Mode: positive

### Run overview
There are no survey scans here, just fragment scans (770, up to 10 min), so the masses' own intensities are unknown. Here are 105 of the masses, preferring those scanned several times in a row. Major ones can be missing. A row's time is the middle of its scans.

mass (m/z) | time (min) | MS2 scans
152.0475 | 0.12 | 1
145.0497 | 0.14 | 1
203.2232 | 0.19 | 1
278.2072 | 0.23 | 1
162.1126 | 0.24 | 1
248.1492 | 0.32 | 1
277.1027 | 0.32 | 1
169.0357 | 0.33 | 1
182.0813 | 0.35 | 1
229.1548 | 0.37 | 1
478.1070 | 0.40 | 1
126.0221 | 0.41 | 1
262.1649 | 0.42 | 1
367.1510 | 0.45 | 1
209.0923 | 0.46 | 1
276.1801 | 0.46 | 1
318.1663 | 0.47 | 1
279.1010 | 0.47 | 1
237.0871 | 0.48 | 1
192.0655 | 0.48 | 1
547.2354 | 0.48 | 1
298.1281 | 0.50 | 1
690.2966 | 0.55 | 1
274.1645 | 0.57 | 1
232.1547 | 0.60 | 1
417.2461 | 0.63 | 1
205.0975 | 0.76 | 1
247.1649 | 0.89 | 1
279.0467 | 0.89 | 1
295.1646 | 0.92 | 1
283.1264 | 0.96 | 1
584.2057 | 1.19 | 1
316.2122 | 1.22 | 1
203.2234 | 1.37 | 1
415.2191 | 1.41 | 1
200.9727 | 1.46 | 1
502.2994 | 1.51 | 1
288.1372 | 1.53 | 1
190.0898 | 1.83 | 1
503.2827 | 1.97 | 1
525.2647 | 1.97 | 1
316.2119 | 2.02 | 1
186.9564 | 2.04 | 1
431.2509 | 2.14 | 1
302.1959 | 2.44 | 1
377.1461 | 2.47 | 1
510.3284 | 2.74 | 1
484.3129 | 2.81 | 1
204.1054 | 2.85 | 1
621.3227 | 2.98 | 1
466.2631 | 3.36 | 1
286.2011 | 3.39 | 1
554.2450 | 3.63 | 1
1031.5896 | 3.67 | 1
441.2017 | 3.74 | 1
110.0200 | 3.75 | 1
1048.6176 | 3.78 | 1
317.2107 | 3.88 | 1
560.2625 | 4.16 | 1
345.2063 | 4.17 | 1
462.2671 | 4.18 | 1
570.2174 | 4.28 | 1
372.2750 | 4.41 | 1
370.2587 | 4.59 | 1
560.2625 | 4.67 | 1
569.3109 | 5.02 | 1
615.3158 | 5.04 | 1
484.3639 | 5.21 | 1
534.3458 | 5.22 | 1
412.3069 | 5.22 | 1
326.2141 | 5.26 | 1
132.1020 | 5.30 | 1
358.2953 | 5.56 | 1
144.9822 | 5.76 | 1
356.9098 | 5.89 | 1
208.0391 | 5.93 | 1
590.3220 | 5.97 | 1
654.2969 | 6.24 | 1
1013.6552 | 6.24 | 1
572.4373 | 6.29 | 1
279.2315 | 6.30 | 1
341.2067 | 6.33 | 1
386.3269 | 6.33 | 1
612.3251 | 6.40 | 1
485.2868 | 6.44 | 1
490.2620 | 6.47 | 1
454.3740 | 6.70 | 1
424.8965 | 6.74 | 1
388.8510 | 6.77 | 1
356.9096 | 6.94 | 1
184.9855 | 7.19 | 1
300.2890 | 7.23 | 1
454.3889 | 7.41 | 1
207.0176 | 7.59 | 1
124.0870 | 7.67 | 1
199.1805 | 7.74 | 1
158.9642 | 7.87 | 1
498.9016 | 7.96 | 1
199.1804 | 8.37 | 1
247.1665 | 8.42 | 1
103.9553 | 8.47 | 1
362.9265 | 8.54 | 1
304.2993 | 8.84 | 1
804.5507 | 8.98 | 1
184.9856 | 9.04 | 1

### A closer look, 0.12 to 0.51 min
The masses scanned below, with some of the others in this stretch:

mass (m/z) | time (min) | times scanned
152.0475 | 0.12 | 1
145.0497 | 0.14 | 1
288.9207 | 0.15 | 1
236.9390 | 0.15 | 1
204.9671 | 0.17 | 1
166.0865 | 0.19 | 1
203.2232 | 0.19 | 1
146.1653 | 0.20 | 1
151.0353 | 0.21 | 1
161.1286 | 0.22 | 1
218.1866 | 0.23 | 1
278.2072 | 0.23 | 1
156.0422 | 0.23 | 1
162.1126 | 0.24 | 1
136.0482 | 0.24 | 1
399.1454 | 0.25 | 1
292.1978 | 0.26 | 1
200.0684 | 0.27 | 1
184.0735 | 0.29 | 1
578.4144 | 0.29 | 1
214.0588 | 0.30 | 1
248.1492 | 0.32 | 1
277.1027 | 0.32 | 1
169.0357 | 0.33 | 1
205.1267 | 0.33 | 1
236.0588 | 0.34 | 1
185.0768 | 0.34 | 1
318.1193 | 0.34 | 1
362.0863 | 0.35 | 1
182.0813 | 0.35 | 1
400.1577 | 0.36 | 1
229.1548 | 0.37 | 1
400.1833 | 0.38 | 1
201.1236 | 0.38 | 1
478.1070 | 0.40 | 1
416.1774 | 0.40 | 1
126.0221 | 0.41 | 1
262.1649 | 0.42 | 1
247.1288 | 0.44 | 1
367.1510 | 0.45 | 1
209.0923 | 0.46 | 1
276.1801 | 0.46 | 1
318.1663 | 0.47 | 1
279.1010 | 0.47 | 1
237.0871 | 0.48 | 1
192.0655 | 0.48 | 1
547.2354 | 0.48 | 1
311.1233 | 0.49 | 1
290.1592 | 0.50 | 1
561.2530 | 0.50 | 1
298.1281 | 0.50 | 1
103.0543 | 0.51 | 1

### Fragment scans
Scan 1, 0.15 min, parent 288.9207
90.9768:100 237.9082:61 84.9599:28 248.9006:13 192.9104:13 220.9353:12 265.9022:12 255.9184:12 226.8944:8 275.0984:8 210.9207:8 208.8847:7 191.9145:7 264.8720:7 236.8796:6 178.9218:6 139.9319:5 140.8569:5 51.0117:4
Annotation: Reads as inorganic or metal-containing ion. Estimated probability 0.80.

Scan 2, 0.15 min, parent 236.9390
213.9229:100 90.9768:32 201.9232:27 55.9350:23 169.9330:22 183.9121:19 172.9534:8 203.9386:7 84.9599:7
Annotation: Reads as inorganic or metal-containing ion. Estimated probability 0.80.

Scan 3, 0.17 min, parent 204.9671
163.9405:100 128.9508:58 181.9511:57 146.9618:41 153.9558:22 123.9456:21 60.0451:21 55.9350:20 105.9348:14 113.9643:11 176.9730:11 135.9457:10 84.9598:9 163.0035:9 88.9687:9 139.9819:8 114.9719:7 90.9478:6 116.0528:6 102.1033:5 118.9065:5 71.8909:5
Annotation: Reads as inorganic or metal-containing ion. Estimated probability 0.80.

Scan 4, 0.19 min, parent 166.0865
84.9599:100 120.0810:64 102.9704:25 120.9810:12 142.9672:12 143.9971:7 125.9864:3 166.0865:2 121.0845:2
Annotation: Precursor loses CH2O2 to 120.0810. The ion is C9H12NO2+. Some main peaks are unassigned, so the spectrum may be mixed.

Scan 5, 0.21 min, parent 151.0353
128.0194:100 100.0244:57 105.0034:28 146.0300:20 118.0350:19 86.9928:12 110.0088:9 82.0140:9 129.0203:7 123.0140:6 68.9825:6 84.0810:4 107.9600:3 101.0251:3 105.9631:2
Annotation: Reads as magnesium adduct ion (MgC5H7N2O2+). Estimated probability 0.79.

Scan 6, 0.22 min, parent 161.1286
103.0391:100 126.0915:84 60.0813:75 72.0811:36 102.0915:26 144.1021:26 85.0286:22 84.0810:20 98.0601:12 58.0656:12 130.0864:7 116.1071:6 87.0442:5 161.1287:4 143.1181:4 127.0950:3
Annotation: Precursor loses NH3 to 144.1021, H2O + NH3 to 126.0915. Tentative composition C7H17N2O2+. Estimated probability 0.59.

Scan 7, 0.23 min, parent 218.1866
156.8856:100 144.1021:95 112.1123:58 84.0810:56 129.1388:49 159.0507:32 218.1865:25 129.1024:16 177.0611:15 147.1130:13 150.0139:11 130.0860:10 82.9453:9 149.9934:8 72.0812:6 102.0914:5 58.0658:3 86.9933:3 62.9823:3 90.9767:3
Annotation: Likely formula C10H23N3O2 ([M+H]+, ion C10H24N3O2+). Estimated probability 0.75.
Ranked candidates for C10H23N3O2 [M+H]+: Spermic acid 1, NCCCNCCCCNCCC(=O)O 38%; 3-hydroxypropionyl spermidine, NCCCNCCCCNC(=O)CCO 5%; something else 57%

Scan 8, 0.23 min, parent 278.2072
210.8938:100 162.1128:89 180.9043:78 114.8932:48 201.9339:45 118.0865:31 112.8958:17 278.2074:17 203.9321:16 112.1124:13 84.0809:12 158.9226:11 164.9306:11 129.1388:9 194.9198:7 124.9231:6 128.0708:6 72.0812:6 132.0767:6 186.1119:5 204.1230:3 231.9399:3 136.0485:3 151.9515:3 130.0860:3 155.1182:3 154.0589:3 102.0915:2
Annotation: The ion is C12H28N3O4+. This scan alone may not settle the call. Some main peaks are unassigned, so the spectrum may be mixed.

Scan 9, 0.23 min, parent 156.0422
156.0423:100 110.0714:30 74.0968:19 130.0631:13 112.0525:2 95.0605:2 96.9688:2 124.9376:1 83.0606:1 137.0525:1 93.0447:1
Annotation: Reads as inorganic or metal-containing ion. This scan alone may not settle the call. Estimated probability 0.78.

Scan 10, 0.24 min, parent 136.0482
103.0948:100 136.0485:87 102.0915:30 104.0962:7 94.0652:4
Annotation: Tentative composition C4H7N3NaO+. This ion alone may not settle the call.

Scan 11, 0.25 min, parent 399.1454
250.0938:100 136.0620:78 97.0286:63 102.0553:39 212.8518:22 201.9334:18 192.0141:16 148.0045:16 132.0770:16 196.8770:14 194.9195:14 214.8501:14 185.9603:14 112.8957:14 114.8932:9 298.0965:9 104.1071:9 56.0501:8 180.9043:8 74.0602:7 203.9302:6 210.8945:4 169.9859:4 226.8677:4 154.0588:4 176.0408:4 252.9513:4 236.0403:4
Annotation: Likely formula C15H23N6O5S ([M]+, ion C15H23N6O5S+). Estimated probability 0.88. Class: 5'-deoxyribonucleosides.

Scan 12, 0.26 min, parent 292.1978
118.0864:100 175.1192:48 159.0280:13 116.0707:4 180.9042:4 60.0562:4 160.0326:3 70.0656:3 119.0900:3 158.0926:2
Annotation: Tentative composition C11H26N5O4+. This ion alone may not settle the call. Estimated probability 0.56.

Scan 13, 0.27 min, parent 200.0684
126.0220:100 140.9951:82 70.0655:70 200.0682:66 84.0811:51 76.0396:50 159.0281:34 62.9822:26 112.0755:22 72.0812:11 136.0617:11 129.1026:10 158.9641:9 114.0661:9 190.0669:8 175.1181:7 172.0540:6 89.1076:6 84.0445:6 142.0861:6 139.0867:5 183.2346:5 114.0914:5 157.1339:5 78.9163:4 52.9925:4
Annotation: Precursor loses C3H9N to 140.9951. The ion is C7H15KNO3+. This ion alone may not settle the call. Estimated probability 0.94.

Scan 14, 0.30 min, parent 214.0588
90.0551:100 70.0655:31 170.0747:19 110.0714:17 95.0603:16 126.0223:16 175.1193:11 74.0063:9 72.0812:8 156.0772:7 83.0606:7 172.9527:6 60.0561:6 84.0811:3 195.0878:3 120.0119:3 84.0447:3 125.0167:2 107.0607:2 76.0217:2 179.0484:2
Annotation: Tentative composition C6H13KN3O3+. This scan alone may not settle the call. Estimated probability 0.74.
Ranked candidates for C6H13N3O3 [M+K]+: Citrulline, NC(=O)NCCCC(N)C(=O)O 18%; something else 82%

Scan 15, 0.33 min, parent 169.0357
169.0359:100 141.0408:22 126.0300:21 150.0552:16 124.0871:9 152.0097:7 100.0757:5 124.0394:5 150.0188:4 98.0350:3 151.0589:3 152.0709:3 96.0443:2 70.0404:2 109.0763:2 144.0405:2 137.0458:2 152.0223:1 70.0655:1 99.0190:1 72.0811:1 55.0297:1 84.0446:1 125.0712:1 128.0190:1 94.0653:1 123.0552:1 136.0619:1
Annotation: Precursor loses NH3 to 152.0097, CO to 141.0408, HNCO to 126.0300. [M+H]+ of C5H4N4O3; best candidate, uncertain: Uric acid, O=c1[nH]c(=O)c2[nH]c(O)nc2[nH]1. Estimated probability 0.60. Class: Imidazopyrimidines.
Ranked candidates for C5H4N4O3 [M+H]+: Uric acid, O=c1[nH]c(=O)c2[nH]c(O)nc2[nH]1 60%; 2,4-dihydro-1H-pyrazolo[4,3-d]pyrimidine-3,5,7-trione, O=c1[nH]c(=O)c2[nH][nH]c(=O)c2[nH]1 12%; 3-hydroxy-7,9-dihydropurine-2,8-dione, O=c1[nH]c2cnc(=O)n(O)c2[nH]1 4%; (2,4,6-trioxo-1,3-diazinan-5-yl)cyanamide, N#CNC1C(=O)NC(=O)NC1=O 3%; something else 21%

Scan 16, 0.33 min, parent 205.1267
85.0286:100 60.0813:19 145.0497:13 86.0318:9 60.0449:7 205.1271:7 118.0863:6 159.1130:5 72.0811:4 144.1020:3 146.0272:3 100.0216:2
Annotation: The ion is C9H18NO4+. Estimated probability 0.98. Class: Carboxylic acids and derivatives. The selected precursor is its M+1 isotope peak.

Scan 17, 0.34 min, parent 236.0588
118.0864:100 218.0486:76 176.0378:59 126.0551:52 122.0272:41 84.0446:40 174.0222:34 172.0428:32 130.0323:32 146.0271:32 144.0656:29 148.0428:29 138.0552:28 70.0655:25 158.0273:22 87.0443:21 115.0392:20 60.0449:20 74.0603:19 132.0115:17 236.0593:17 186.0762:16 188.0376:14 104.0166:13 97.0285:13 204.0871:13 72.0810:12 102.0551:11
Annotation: The ion is C8H14NO5S+. Estimated probability 0.99.

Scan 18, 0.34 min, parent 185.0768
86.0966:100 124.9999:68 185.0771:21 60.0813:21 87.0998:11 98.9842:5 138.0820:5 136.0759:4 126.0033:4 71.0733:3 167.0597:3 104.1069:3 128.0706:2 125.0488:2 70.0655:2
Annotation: The ion is C5H15NO4P+. The selected precursor is its M+1 isotope peak. Estimated probability 0.98.

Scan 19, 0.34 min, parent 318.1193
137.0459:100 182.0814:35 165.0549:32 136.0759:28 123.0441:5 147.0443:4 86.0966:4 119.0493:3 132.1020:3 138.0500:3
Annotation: Candidate ion formulas, none certain: C14H16N5O4+, score 0.64; C14H24NO3S2+, score 0.35. Top candidate: [M+H]+ of C14H15N5O4. If C14H16N5O4+: fragments: 182.0814 C9H12NO3+, 165.0549 C9H9O3+, 147.0443 C9H7O2+, 137.0459 C5H5N4O+, 136.0759 C8H10NO+, 123.0441 C7H7O2+.

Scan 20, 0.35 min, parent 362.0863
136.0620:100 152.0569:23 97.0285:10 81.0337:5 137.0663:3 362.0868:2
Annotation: Tentative composition C11H17N5O7P+. Estimated probability 0.57.

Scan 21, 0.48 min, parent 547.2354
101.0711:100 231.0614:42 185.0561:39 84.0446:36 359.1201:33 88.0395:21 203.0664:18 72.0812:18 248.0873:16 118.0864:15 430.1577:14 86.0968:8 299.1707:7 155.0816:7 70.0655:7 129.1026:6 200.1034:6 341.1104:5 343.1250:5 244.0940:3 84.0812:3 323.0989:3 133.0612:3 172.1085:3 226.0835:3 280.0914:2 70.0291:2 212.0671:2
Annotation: Likely formula C21H34N6O11 ([M+H]+, ion C21H35N6O11+). Estimated probability 0.99.
Ranked candidates for C21H34N6O11 [M+H]+: CC(NC(=O)C(CCC(N)=O)NC(=O)C(CC(=O)O)NC(=O)C(N)CC(=O)O)C(=O)NC(C(=O)O)C(C)C (in silico) 17%; something else 83%

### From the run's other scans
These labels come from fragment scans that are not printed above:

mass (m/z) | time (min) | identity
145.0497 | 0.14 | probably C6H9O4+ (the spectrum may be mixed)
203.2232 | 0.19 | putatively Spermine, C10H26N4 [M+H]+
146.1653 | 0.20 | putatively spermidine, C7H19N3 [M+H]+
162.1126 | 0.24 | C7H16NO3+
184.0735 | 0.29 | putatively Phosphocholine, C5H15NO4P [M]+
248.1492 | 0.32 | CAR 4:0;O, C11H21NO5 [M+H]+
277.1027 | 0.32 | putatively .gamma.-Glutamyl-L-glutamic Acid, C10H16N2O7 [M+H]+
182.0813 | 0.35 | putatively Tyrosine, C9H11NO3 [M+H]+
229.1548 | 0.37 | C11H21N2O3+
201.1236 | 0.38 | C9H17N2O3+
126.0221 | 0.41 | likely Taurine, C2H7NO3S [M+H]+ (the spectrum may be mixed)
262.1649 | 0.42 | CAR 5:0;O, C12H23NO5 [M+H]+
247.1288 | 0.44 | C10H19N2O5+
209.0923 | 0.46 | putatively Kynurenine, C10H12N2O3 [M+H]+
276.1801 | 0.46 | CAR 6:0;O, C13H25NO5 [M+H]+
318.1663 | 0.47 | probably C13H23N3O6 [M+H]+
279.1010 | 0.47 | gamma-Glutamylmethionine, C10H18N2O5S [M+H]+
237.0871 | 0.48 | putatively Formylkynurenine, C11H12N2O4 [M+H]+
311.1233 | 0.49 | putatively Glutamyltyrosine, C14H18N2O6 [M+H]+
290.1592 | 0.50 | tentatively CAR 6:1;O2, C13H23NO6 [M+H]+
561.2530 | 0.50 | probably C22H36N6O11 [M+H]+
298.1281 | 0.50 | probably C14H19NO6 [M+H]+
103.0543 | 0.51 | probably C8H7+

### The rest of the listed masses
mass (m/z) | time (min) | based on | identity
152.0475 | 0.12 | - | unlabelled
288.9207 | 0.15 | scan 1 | probably an inorganic or metal-containing ion
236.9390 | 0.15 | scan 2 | probably an inorganic or metal-containing ion
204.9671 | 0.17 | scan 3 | probably an inorganic or metal-containing ion
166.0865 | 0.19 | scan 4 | probably C9H12NO2+ (the spectrum may be mixed)
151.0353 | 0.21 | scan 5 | probably a magnesium adduct ion
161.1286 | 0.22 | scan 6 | tentatively C7H17N2O2+
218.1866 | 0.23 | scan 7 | probably C10H23N3O2 [M+H]+
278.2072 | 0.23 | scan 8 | probably C12H28N3O4+ (the spectrum may be mixed)
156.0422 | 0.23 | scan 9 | probably an inorganic or metal-containing ion
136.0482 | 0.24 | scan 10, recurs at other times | tentatively C4H7N3NaO+ (perhaps background, or a peak's tail)
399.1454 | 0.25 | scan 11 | probably C15H23N6O5S [M]+
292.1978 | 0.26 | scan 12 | tentatively C11H26N5O4+
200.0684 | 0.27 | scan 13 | probably C7H15KNO3+
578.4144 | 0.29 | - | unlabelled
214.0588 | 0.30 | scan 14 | tentatively C6H13KN3O3+
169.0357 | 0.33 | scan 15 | tentatively Uric acid, C5H4N4O3 [M+H]+
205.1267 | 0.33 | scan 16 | perhaps an isotope peak of C9H18NO4+
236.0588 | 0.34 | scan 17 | C8H14NO5S+
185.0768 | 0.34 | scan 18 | perhaps an isotope peak of C5H15NO4P+
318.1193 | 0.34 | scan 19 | unlabelled
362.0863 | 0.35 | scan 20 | tentatively C11H17N5O7P+
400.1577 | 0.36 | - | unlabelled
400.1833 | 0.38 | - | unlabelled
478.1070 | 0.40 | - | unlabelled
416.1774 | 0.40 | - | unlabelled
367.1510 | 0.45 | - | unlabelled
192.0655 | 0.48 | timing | probably [M+H-NH3]+ of the molecule that gives 209.0923 (putatively Kynurenine)
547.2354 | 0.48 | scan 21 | probably C21H34N6O11 [M+H]+

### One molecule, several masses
- At 0.46 min, 2 masses probably come from one molecule, putatively Kynurenine (C10H12N2O3): 209.0923 [M+H]+ and 192.0655 [M+H-NH3]+.